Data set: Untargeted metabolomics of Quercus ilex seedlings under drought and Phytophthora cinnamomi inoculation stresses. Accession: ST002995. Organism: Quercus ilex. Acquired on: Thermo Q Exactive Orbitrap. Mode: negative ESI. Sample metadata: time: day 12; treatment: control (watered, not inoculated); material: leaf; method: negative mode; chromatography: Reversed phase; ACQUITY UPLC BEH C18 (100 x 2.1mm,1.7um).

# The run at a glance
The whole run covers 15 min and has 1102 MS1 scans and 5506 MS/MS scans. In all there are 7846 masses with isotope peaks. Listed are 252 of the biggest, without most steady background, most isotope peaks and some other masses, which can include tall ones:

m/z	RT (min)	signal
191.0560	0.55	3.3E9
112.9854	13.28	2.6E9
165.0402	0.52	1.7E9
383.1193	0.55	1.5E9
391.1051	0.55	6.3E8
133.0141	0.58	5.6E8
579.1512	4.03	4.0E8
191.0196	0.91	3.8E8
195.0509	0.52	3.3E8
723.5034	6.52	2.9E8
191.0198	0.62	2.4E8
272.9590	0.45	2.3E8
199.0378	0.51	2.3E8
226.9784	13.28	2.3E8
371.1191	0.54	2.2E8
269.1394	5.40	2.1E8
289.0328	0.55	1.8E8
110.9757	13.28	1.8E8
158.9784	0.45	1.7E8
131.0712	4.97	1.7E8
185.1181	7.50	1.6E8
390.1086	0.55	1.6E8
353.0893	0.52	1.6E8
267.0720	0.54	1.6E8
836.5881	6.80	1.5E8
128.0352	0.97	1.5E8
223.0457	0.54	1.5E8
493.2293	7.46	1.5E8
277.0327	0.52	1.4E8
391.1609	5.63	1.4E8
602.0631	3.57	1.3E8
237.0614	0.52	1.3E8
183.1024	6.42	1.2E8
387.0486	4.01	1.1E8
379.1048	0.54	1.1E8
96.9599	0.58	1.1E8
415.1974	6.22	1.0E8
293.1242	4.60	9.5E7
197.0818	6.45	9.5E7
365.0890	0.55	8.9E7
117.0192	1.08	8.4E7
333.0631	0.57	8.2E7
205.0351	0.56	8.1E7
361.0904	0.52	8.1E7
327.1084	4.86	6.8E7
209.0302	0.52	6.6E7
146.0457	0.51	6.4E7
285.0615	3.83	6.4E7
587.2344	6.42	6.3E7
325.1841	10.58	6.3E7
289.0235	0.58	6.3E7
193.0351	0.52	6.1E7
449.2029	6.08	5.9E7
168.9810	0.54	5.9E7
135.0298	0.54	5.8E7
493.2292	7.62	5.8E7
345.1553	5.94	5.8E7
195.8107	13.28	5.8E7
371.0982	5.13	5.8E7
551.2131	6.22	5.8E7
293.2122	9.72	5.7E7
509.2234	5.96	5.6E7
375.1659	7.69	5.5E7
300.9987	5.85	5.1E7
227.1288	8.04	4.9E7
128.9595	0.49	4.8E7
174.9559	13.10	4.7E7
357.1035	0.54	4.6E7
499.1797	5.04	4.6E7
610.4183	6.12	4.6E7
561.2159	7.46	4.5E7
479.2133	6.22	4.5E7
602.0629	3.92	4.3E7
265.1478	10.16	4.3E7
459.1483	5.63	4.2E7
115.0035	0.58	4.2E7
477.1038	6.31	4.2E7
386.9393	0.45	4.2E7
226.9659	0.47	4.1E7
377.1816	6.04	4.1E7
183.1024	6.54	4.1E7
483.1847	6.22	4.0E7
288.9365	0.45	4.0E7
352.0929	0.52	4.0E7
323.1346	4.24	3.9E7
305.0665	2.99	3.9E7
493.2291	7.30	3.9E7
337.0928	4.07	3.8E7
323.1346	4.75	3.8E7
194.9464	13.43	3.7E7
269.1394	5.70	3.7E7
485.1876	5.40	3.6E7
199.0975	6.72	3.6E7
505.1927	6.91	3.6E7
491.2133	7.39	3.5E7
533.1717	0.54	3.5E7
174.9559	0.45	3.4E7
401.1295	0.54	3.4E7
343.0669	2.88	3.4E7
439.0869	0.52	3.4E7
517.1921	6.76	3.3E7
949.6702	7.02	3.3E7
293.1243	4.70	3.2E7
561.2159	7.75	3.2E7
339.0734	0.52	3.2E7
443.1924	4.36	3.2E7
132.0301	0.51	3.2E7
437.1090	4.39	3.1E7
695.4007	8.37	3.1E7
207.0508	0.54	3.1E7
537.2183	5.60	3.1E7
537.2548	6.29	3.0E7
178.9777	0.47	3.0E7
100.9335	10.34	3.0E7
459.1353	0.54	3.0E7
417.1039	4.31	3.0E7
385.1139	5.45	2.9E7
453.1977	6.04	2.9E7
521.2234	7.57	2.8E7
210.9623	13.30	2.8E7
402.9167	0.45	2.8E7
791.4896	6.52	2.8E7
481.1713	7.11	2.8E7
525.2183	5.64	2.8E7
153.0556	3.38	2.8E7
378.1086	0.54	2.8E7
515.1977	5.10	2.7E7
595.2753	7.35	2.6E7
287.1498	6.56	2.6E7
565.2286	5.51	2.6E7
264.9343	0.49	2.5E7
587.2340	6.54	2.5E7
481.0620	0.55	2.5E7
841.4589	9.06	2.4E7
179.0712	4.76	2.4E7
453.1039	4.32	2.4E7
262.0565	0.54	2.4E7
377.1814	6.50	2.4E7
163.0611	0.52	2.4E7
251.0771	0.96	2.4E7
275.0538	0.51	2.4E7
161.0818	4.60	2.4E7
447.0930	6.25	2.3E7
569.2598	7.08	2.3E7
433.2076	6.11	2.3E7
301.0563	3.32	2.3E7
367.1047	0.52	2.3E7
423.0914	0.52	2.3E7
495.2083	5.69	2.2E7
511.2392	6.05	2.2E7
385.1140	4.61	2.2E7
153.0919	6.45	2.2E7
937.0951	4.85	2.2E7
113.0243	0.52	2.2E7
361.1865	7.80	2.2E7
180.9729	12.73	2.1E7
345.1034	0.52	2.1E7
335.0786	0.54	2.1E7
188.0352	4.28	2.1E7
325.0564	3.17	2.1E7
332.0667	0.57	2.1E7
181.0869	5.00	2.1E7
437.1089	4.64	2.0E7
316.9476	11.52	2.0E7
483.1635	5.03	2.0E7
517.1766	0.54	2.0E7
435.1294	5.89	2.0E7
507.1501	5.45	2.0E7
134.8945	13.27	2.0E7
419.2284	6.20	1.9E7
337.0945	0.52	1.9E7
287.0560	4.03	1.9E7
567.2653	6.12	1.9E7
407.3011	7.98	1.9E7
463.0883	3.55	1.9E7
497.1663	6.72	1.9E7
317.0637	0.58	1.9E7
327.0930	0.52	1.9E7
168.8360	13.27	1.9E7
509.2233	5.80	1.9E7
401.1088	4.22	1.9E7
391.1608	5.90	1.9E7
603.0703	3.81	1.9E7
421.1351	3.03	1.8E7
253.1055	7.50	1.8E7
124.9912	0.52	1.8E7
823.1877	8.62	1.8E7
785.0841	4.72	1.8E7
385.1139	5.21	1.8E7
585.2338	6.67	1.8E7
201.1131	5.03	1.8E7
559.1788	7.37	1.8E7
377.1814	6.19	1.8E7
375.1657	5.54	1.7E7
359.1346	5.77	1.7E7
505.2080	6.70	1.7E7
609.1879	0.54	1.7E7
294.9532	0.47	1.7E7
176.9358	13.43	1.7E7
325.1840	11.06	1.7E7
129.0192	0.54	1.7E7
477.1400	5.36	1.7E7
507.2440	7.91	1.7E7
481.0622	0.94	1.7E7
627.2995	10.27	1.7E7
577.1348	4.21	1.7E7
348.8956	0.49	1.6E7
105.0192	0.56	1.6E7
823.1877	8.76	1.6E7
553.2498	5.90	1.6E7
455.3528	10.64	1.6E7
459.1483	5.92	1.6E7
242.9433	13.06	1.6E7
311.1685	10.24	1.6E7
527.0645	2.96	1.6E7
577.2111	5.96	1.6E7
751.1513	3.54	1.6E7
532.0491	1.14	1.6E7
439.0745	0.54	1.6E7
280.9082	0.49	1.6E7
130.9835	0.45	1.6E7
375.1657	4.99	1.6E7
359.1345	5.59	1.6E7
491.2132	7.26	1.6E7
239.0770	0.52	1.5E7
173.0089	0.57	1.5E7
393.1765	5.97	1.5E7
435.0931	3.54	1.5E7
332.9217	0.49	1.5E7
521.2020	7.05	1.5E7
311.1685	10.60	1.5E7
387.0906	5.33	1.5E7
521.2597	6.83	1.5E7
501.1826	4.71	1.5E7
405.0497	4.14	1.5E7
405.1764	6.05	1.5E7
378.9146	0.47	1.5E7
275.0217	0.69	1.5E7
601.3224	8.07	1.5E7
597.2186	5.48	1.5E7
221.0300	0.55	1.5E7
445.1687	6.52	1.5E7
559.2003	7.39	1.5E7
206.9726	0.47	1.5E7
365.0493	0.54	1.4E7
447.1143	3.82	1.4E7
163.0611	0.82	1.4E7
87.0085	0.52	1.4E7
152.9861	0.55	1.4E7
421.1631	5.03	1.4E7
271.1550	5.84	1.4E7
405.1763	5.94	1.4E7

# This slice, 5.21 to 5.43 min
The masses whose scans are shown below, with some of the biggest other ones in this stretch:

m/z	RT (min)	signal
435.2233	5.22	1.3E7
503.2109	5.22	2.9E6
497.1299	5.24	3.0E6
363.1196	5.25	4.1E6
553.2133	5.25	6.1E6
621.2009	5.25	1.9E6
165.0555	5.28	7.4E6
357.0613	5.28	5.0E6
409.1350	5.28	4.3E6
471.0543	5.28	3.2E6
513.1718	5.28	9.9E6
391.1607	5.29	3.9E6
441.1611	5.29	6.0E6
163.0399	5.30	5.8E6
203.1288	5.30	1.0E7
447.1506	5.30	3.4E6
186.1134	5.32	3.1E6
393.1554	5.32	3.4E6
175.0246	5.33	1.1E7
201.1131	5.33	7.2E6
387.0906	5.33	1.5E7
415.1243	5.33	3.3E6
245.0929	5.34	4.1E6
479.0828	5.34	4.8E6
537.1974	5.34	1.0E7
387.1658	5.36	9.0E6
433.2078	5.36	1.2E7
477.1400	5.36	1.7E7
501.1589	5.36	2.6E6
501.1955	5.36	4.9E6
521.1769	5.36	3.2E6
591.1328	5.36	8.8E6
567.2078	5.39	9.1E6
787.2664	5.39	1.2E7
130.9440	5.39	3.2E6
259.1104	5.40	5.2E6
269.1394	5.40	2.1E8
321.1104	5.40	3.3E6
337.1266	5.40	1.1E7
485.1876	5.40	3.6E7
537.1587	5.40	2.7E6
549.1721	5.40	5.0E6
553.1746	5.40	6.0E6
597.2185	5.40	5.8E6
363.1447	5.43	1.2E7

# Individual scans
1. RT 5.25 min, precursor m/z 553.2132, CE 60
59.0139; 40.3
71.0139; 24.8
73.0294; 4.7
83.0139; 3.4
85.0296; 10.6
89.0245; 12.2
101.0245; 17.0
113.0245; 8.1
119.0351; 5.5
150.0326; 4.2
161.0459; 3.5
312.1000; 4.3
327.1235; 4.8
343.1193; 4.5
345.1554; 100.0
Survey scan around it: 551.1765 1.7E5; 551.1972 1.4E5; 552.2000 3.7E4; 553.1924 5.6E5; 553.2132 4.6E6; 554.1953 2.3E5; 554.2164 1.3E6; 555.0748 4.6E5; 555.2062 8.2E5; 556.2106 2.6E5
Composition C23H37O15-; not identified further. Estimated probability 1.00.
Assigned peaks:
59.0139: C2H3O2-
71.0139: C3H3O2-
73.0294: C3H5O2-
85.0296: C4H5O2-
89.0245: C3H5O3-
101.0245: C4H5O3-
113.0245: C5H5O3-
119.0351: C4H7O4-
345.1554: C16H25O8-

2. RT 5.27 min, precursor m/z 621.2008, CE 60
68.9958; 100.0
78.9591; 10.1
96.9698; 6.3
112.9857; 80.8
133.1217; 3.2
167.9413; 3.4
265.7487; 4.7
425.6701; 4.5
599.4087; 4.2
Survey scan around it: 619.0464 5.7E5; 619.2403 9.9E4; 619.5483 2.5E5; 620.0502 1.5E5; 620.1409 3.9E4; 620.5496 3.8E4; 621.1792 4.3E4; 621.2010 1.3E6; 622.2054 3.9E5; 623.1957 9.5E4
Ion formula probably C24H38NaO17-. Another ion of the same compound would help confirm this. Estimated probability 0.73.
Assigned peaks:
68.9958: CH2NaO2-
112.9857: C2H2NaO4-

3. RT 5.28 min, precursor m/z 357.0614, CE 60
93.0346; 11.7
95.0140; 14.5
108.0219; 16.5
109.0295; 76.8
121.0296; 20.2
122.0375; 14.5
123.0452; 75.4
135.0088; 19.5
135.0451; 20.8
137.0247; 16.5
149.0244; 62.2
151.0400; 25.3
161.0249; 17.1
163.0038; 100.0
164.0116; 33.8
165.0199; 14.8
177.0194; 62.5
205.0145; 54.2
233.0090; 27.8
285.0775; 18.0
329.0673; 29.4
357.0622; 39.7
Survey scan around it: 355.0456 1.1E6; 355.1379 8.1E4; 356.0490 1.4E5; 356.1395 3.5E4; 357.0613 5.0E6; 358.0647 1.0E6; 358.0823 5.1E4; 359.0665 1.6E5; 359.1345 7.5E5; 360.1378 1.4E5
Composition C18H13O8-; not identified further. Estimated probability 1.00.
Assigned peaks:
93.0346: C6H5O-
95.0140: C5H3O2-
108.0219: C6H4O2-•
109.0295: C6H5O2-
121.0296: C7H5O2-
122.0375: C7H6O2-•
123.0452: C7H7O2-
135.0451: C8H7O2-
137.0247: C7H5O3-
149.0244: C8H5O3-
151.0400: C8H7O3-
161.0249: C9H5O3-
165.0199: C8H5O4-
177.0194: C9H5O4-
285.0775: C16H13O5- (loss of C2O3)
329.0673: C17H13O7- (loss of CO)
357.0622: precursor

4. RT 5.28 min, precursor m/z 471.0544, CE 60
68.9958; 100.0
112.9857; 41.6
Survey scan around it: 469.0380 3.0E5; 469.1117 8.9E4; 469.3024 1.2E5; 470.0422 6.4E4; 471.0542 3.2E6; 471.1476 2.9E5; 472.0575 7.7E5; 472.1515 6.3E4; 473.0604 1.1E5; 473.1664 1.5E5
Composition C20H14F3O10-; not identified further. Another ion of the same compound would help confirm this. Estimated probability 0.97.
Assigned peaks:
68.9958: CF3-
112.9857: C2F3O2-

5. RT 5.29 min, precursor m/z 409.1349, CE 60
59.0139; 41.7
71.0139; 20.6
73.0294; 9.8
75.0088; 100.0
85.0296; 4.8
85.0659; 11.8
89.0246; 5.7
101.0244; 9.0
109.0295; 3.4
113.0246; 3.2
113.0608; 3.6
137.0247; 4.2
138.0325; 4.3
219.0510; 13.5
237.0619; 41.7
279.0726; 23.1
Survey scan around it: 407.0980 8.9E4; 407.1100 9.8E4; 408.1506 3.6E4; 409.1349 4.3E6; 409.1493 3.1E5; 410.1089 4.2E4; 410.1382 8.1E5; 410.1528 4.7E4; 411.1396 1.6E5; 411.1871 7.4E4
Composition C16H25O12-; not identified further. Estimated probability 0.94.
Assigned peaks:
59.0139: C2H3O2-
71.0139: C3H3O2-
73.0294: C3H5O2-
75.0088: C2H3O3-
85.0296: C4H5O2-
85.0659: C5H9O-
89.0246: C3H5O3-
101.0244: C4H5O3-
137.0247: C7H5O3-
219.0510: C8H11O7-
237.0619: C8H13O8-
279.0726: C10H15O9-

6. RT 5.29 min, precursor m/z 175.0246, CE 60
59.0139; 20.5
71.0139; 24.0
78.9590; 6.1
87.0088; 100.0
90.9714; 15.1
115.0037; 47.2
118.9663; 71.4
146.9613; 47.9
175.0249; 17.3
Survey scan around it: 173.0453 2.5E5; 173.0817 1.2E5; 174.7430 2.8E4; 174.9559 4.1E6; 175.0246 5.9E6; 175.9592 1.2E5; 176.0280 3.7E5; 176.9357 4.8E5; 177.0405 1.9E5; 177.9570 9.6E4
Composition C6H7O6-; not identified further. Estimated probability 1.00.
Assigned peaks:
59.0139: C2H3O2-
71.0139: C3H3O2-
87.0088: C3H3O3- (loss of C3H4O3)
115.0037: C4H3O4- (loss of C2H4O2)
175.0249: precursor

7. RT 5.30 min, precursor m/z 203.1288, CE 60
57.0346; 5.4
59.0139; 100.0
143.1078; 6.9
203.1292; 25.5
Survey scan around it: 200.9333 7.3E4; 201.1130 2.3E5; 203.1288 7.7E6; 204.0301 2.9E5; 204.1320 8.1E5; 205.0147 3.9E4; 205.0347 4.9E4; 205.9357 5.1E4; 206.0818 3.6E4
Ion C10H19O4-, likely [M-H]- of C10H20O4; structure open. Estimated probability 0.98.
Assigned peaks:
57.0346: C3H5O-
59.0139: C2H3O2-
143.1078: C8H15O2- (loss of C2H4O2)
203.1292: precursor
Structure candidates for C10H20O4 [M-H]-, most likely first:
CCC(O)CCCCC(O)CC(=O)O (in silico) 0.14
3,7-dihydroxy-3,7-dimethyloctanoic acid, CC(C)(O)CCCC(C)(O)CC(=O)O 0.09
3,9-dihydroxydecanoic acid, CC(O)CCCCCC(O)CC(=O)O 0.08
something else 0.69

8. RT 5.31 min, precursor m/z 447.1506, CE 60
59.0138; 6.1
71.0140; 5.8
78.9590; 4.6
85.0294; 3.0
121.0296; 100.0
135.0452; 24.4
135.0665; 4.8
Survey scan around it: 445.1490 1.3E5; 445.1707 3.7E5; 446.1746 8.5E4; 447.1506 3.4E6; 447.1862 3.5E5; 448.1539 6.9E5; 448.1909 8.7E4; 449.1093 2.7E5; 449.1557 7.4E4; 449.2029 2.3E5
Composition C19H27O12-; not identified further. Estimated probability 0.99.
Assigned peaks:
59.0138: C2H3O2-
71.0140: C3H3O2-
121.0296: C7H5O2-
135.0452: C8H7O2-
135.0665: C5H11O4-

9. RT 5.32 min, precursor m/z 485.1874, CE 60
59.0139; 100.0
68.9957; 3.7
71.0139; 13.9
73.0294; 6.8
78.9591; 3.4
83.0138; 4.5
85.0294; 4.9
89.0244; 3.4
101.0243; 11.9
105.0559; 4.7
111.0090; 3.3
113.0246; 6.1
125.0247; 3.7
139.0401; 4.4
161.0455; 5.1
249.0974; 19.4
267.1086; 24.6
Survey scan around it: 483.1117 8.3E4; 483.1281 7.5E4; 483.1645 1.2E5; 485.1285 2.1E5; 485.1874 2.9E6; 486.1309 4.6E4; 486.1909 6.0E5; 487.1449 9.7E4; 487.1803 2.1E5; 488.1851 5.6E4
Ion formula probably C19H33O14-. Estimated probability 0.89.
Assigned peaks:
59.0139: C2H3O2-
71.0139: C3H3O2-
73.0294: C3H5O2-
83.0138: C4H3O2-
85.0294: C4H5O2-
101.0243: C4H5O3-
105.0559: C4H9O3-
113.0246: C5H5O3-
139.0401: C7H7O3-
161.0455: C6H9O5-
249.0974: C10H17O7-
267.1086: C10H19O8-

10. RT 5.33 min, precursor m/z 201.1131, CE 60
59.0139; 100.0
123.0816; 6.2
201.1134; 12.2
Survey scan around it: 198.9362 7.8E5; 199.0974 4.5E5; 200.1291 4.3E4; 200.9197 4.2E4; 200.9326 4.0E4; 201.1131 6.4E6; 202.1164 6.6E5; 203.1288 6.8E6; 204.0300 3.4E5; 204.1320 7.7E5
Composition C10H17O4-; not identified further. Estimated probability 1.00.
Assigned peaks:
59.0139: C2H3O2-
123.0816: C8H11O- (loss of C2H6O3)
201.1134: precursor

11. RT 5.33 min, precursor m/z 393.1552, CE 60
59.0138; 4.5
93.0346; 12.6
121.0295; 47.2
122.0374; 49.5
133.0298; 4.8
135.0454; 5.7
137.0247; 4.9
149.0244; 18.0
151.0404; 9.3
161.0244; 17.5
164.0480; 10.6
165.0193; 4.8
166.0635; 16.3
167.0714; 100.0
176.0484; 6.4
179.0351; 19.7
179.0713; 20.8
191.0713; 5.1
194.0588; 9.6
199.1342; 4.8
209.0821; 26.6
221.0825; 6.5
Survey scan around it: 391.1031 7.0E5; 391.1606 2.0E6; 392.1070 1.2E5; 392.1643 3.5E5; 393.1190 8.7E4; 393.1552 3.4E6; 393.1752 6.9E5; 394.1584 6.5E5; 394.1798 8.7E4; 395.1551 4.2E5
Composition C20H25O8-; not identified further. Estimated probability 0.96.
Assigned peaks:
59.0138: C2H3O2-
93.0346: C6H5O-
121.0295: C7H5O2-
122.0374: C7H6O2-•
133.0298: C8H5O2-
135.0454: C8H7O2-
137.0247: C7H5O3-
149.0244: C8H5O3-
151.0404: C8H7O3-
161.0244: C9H5O3-
164.0480: C9H8O3-•
165.0193: C8H5O4-
166.0635: C9H10O3-•
167.0714: C9H11O3-
179.0351: C9H7O4-
179.0713: C10H11O3-
191.0713: C11H11O3-
199.1342: C11H19O3-
209.0821: C11H13O4-
221.0825: C12H13O4-

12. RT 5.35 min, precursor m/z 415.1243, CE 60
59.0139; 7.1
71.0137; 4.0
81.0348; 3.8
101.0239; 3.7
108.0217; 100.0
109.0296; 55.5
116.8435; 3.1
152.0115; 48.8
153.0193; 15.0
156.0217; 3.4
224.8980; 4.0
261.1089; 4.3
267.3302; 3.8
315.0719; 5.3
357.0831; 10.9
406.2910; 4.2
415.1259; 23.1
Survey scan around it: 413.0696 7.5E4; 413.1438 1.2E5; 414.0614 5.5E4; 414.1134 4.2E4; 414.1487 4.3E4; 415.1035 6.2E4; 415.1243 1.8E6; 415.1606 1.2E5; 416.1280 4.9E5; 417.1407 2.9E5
Ion C18H23O11-, likely [M-H]- of C18H24O11; structure open. Estimated probability 0.98.
Assigned peaks:
59.0139: C2H3O2-
71.0137: C3H3O2-
108.0217: C6H4O2-•
109.0296: C6H5O2-
152.0115: C7H4O4-•
153.0193: C7H5O4-
315.0719: C13H15O9-
357.0831: C15H17O10- (loss of C3H6O)
415.1259: precursor

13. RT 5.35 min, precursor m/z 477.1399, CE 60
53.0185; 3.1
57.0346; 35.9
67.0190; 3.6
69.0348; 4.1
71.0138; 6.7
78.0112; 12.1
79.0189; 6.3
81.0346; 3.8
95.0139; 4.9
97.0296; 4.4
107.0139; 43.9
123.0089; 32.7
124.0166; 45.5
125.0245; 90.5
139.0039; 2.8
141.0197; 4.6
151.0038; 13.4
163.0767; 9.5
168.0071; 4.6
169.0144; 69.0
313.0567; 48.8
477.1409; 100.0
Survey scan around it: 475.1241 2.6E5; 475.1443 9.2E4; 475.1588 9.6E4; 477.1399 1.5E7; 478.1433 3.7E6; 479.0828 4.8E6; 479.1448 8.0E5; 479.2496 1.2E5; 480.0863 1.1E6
Composition C23H25O11-; not identified further. Estimated probability 1.00.
Assigned peaks:
57.0346: C3H5O-
69.0348: C4H5O-
71.0138: C3H3O2-
79.0189: C5H3O-
81.0346: C5H5O-
95.0139: C5H3O2-
97.0296: C5H5O2-
124.0166: C6H4O3-•
125.0245: C6H5O3-
141.0197: C6H5O4-
163.0767: C10H11O2-
169.0144: C7H5O5-
313.0567: C13H13O9-
477.1409: precursor

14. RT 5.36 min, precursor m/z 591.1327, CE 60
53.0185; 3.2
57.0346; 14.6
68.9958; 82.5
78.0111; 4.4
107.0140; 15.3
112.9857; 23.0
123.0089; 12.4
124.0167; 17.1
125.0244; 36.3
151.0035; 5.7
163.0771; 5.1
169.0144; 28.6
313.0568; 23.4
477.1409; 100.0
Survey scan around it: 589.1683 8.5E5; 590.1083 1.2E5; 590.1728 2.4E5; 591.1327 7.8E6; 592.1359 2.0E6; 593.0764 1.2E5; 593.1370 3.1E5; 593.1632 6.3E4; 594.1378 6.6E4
Tentatively Lindleyin, CC(=O)CCc1ccc(OC2OC(COC(=O)c3cc(O)c(O)c(O)c3)C(O)C(O)C2O)cc1 or a related isomer (C23H26O11, [M+CF3COO]-). Another ion of the same compound would help confirm this. Estimated probability 0.51.
Assigned peaks:
57.0346: C3H5O-
68.9958: CF3-
112.9857: C2F3O2-
124.0167: C6H4O3-•
125.0244: C6H5O3-
169.0144: C7H5O5-
313.0568: C13H13O9-

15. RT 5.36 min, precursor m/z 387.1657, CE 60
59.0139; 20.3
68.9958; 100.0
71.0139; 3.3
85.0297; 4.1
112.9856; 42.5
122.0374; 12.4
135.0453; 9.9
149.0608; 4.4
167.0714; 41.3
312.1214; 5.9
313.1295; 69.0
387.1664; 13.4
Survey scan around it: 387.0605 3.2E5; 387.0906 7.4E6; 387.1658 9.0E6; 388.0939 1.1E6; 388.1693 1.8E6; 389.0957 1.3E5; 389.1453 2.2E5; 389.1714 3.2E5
Composition C18H27O9-; not identified further. Estimated probability 0.98.
Assigned peaks:
59.0139: C2H3O2-
85.0297: C4H5O2-
122.0374: C7H6O2-•
135.0453: C8H7O2-
149.0608: C9H9O2-
167.0714: C9H11O3-
313.1295: C15H21O7- (loss of C3H6O2)
387.1664: precursor

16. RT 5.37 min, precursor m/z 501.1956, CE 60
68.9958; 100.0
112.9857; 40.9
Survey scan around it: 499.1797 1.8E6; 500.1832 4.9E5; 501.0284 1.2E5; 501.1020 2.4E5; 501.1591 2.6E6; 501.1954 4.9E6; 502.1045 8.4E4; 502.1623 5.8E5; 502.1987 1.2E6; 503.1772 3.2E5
Ion formula probably C21H34NaO12-. Another ion of the same compound would help confirm this. Estimated probability 0.67.
Assigned peaks:
68.9958: CH2NaO2-
112.9857: C2H2NaO4-

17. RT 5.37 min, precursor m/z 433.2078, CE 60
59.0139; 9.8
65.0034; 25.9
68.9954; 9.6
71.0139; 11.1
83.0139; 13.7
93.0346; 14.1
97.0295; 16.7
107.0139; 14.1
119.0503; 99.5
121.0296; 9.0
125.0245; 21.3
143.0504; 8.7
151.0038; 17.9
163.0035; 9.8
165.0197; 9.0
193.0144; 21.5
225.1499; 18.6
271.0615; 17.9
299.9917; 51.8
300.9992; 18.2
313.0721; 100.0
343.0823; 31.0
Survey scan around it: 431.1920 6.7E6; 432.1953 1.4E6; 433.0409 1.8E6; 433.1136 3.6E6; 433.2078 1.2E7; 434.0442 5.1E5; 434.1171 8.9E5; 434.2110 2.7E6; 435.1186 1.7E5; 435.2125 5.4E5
Composition C20H33O10-; not identified further. Estimated probability 0.98.
Assigned peaks:
59.0139: C2H3O2-
65.0034: C4HO-
71.0139: C3H3O2-
83.0139: C4H3O2-
93.0346: C6H5O-
97.0295: C5H5O2-
119.0503: C8H7O-
121.0296: C7H5O2-
125.0245: C6H5O3-
143.0504: C10H7O-
165.0197: C8H5O4-
193.0144: C9H5O5-
225.1499: C13H21O3-

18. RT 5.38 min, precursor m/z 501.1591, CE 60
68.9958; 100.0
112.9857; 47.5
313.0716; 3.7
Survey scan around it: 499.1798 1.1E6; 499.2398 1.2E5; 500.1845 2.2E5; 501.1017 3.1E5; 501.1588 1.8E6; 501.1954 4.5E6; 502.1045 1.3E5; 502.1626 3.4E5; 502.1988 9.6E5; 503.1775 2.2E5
Composition C20H28F3O11-; not identified further. Another ion of the same compound would help confirm this. Estimated probability 0.96.
Assigned peaks:
68.9958: CF3-
112.9857: C2F3O2-

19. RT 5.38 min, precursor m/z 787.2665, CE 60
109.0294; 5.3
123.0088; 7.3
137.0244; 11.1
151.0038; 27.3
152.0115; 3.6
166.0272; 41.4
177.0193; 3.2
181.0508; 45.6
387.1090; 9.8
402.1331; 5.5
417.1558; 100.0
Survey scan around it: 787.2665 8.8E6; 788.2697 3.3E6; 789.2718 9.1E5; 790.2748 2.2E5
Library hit: Eleutheroside E; C34H46O18; [M+HCOO]-; COc1cc(C2OCC3C(c4cc(OC)c(OC5OC(CO)C(O)C(O)C5O)c(OC)c4)OCC23)cc(OC)c1OC1OC(CO)C(O)C(O)C1O. Stereochemistry is not determined.
Assigned peaks:
109.0294: C6H5O2-
137.0244: C7H5O3-
166.0272: C8H6O4-•
177.0193: C9H5O4-
181.0508: C9H9O4-
387.1090: C20H19O8-
417.1558: C22H25O8-

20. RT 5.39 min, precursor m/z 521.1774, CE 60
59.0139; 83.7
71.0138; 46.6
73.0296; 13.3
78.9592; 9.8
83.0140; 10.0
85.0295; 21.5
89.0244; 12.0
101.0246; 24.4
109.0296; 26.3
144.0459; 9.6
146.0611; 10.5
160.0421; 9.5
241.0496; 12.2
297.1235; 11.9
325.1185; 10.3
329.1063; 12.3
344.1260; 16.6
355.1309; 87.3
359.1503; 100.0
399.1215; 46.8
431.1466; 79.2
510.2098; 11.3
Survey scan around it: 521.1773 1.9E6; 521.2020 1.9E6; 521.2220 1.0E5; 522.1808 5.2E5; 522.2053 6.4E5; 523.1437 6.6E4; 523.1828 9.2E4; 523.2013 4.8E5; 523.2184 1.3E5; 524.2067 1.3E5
Fragments with one fitting formula: 109.0296 C6H5O2-, 101.0246 C4H5O3-, 89.0244 C3H5O3-, 85.0295 C4H5O2-, 83.0140 C4H3O2-, 73.0296 C3H5O2-, 71.0138 C3H3O2-, 59.0139 C2H3O2-. Formula: undetermined. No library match. The spectrum may be mixed.

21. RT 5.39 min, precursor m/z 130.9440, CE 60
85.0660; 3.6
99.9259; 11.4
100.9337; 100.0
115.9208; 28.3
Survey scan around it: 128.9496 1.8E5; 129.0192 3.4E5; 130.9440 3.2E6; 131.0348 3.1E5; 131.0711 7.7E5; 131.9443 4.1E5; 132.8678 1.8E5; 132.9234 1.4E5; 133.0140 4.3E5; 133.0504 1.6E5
Reads as inorganic or metal-containing ion. Estimated probability 0.80.

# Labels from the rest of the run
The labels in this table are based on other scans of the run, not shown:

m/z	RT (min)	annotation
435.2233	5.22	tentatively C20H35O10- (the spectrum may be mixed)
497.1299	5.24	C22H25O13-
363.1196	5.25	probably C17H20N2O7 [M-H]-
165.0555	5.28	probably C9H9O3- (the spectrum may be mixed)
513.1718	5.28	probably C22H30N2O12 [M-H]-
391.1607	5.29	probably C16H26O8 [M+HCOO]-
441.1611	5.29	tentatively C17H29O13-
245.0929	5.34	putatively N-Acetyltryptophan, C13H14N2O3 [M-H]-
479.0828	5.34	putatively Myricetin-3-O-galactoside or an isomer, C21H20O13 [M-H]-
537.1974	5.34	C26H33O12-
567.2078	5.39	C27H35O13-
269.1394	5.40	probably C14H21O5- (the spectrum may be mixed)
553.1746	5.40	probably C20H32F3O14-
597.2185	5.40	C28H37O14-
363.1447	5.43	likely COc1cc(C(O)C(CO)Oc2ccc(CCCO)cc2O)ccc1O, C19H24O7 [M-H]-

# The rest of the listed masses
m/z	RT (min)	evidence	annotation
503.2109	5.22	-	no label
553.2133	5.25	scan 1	C23H37O15-
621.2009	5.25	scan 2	tentatively C24H38NaO17-
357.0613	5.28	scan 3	C18H13O8-
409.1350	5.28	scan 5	C16H25O12-
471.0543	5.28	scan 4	probably C20H14F3O10-
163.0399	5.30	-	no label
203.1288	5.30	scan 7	probably C10H20O4 [M-H]-
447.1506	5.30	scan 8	C19H27O12-
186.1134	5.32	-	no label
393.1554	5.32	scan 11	C20H25O8-
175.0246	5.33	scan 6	C6H7O6-
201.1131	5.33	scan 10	C10H17O4-
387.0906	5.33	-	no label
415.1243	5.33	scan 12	probably C18H24O11 [M-H]-
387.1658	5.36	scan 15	C18H27O9-
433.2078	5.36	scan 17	C20H33O10-
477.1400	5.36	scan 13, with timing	probably [M-H]- of the molecule that gives 591.1328 (tentatively Lindleyin or an isomer)
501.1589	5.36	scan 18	probably C20H28F3O11-
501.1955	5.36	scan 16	tentatively C21H34NaO12-
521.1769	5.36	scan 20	no label
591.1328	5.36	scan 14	tentatively Lindleyin or an isomer, C23H26O11 [M+CF3COO]-
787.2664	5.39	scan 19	putatively Eleutheroside E or an isomer, C34H46O18 [M+HCOO]-
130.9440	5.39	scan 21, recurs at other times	probably an inorganic or metal-containing ion (perhaps background, or a peak's tail)
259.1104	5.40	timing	probably [M+Cl]- of the molecule that gives 269.1394 (C13H20O3)
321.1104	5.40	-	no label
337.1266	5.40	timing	probably [M+HCOO+HCOONa]- of the molecule that gives 269.1394 (C13H20O3)
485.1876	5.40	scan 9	tentatively C19H33O14-
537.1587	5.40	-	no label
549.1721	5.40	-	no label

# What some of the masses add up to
- At 5.36 min, 2 masses probably come from one molecule, tentatively Lindleyin or an isomer (C23H26O11): 591.1328 [M+CF3COO]- and 477.1400 [M-H]-.
- At 5.40 min, 3 masses probably come from one molecule, C13H20O3: 269.1394 [M+HCOO]-, 259.1104 [M+Cl]- and 337.1266 [M+HCOO+HCOONa]-.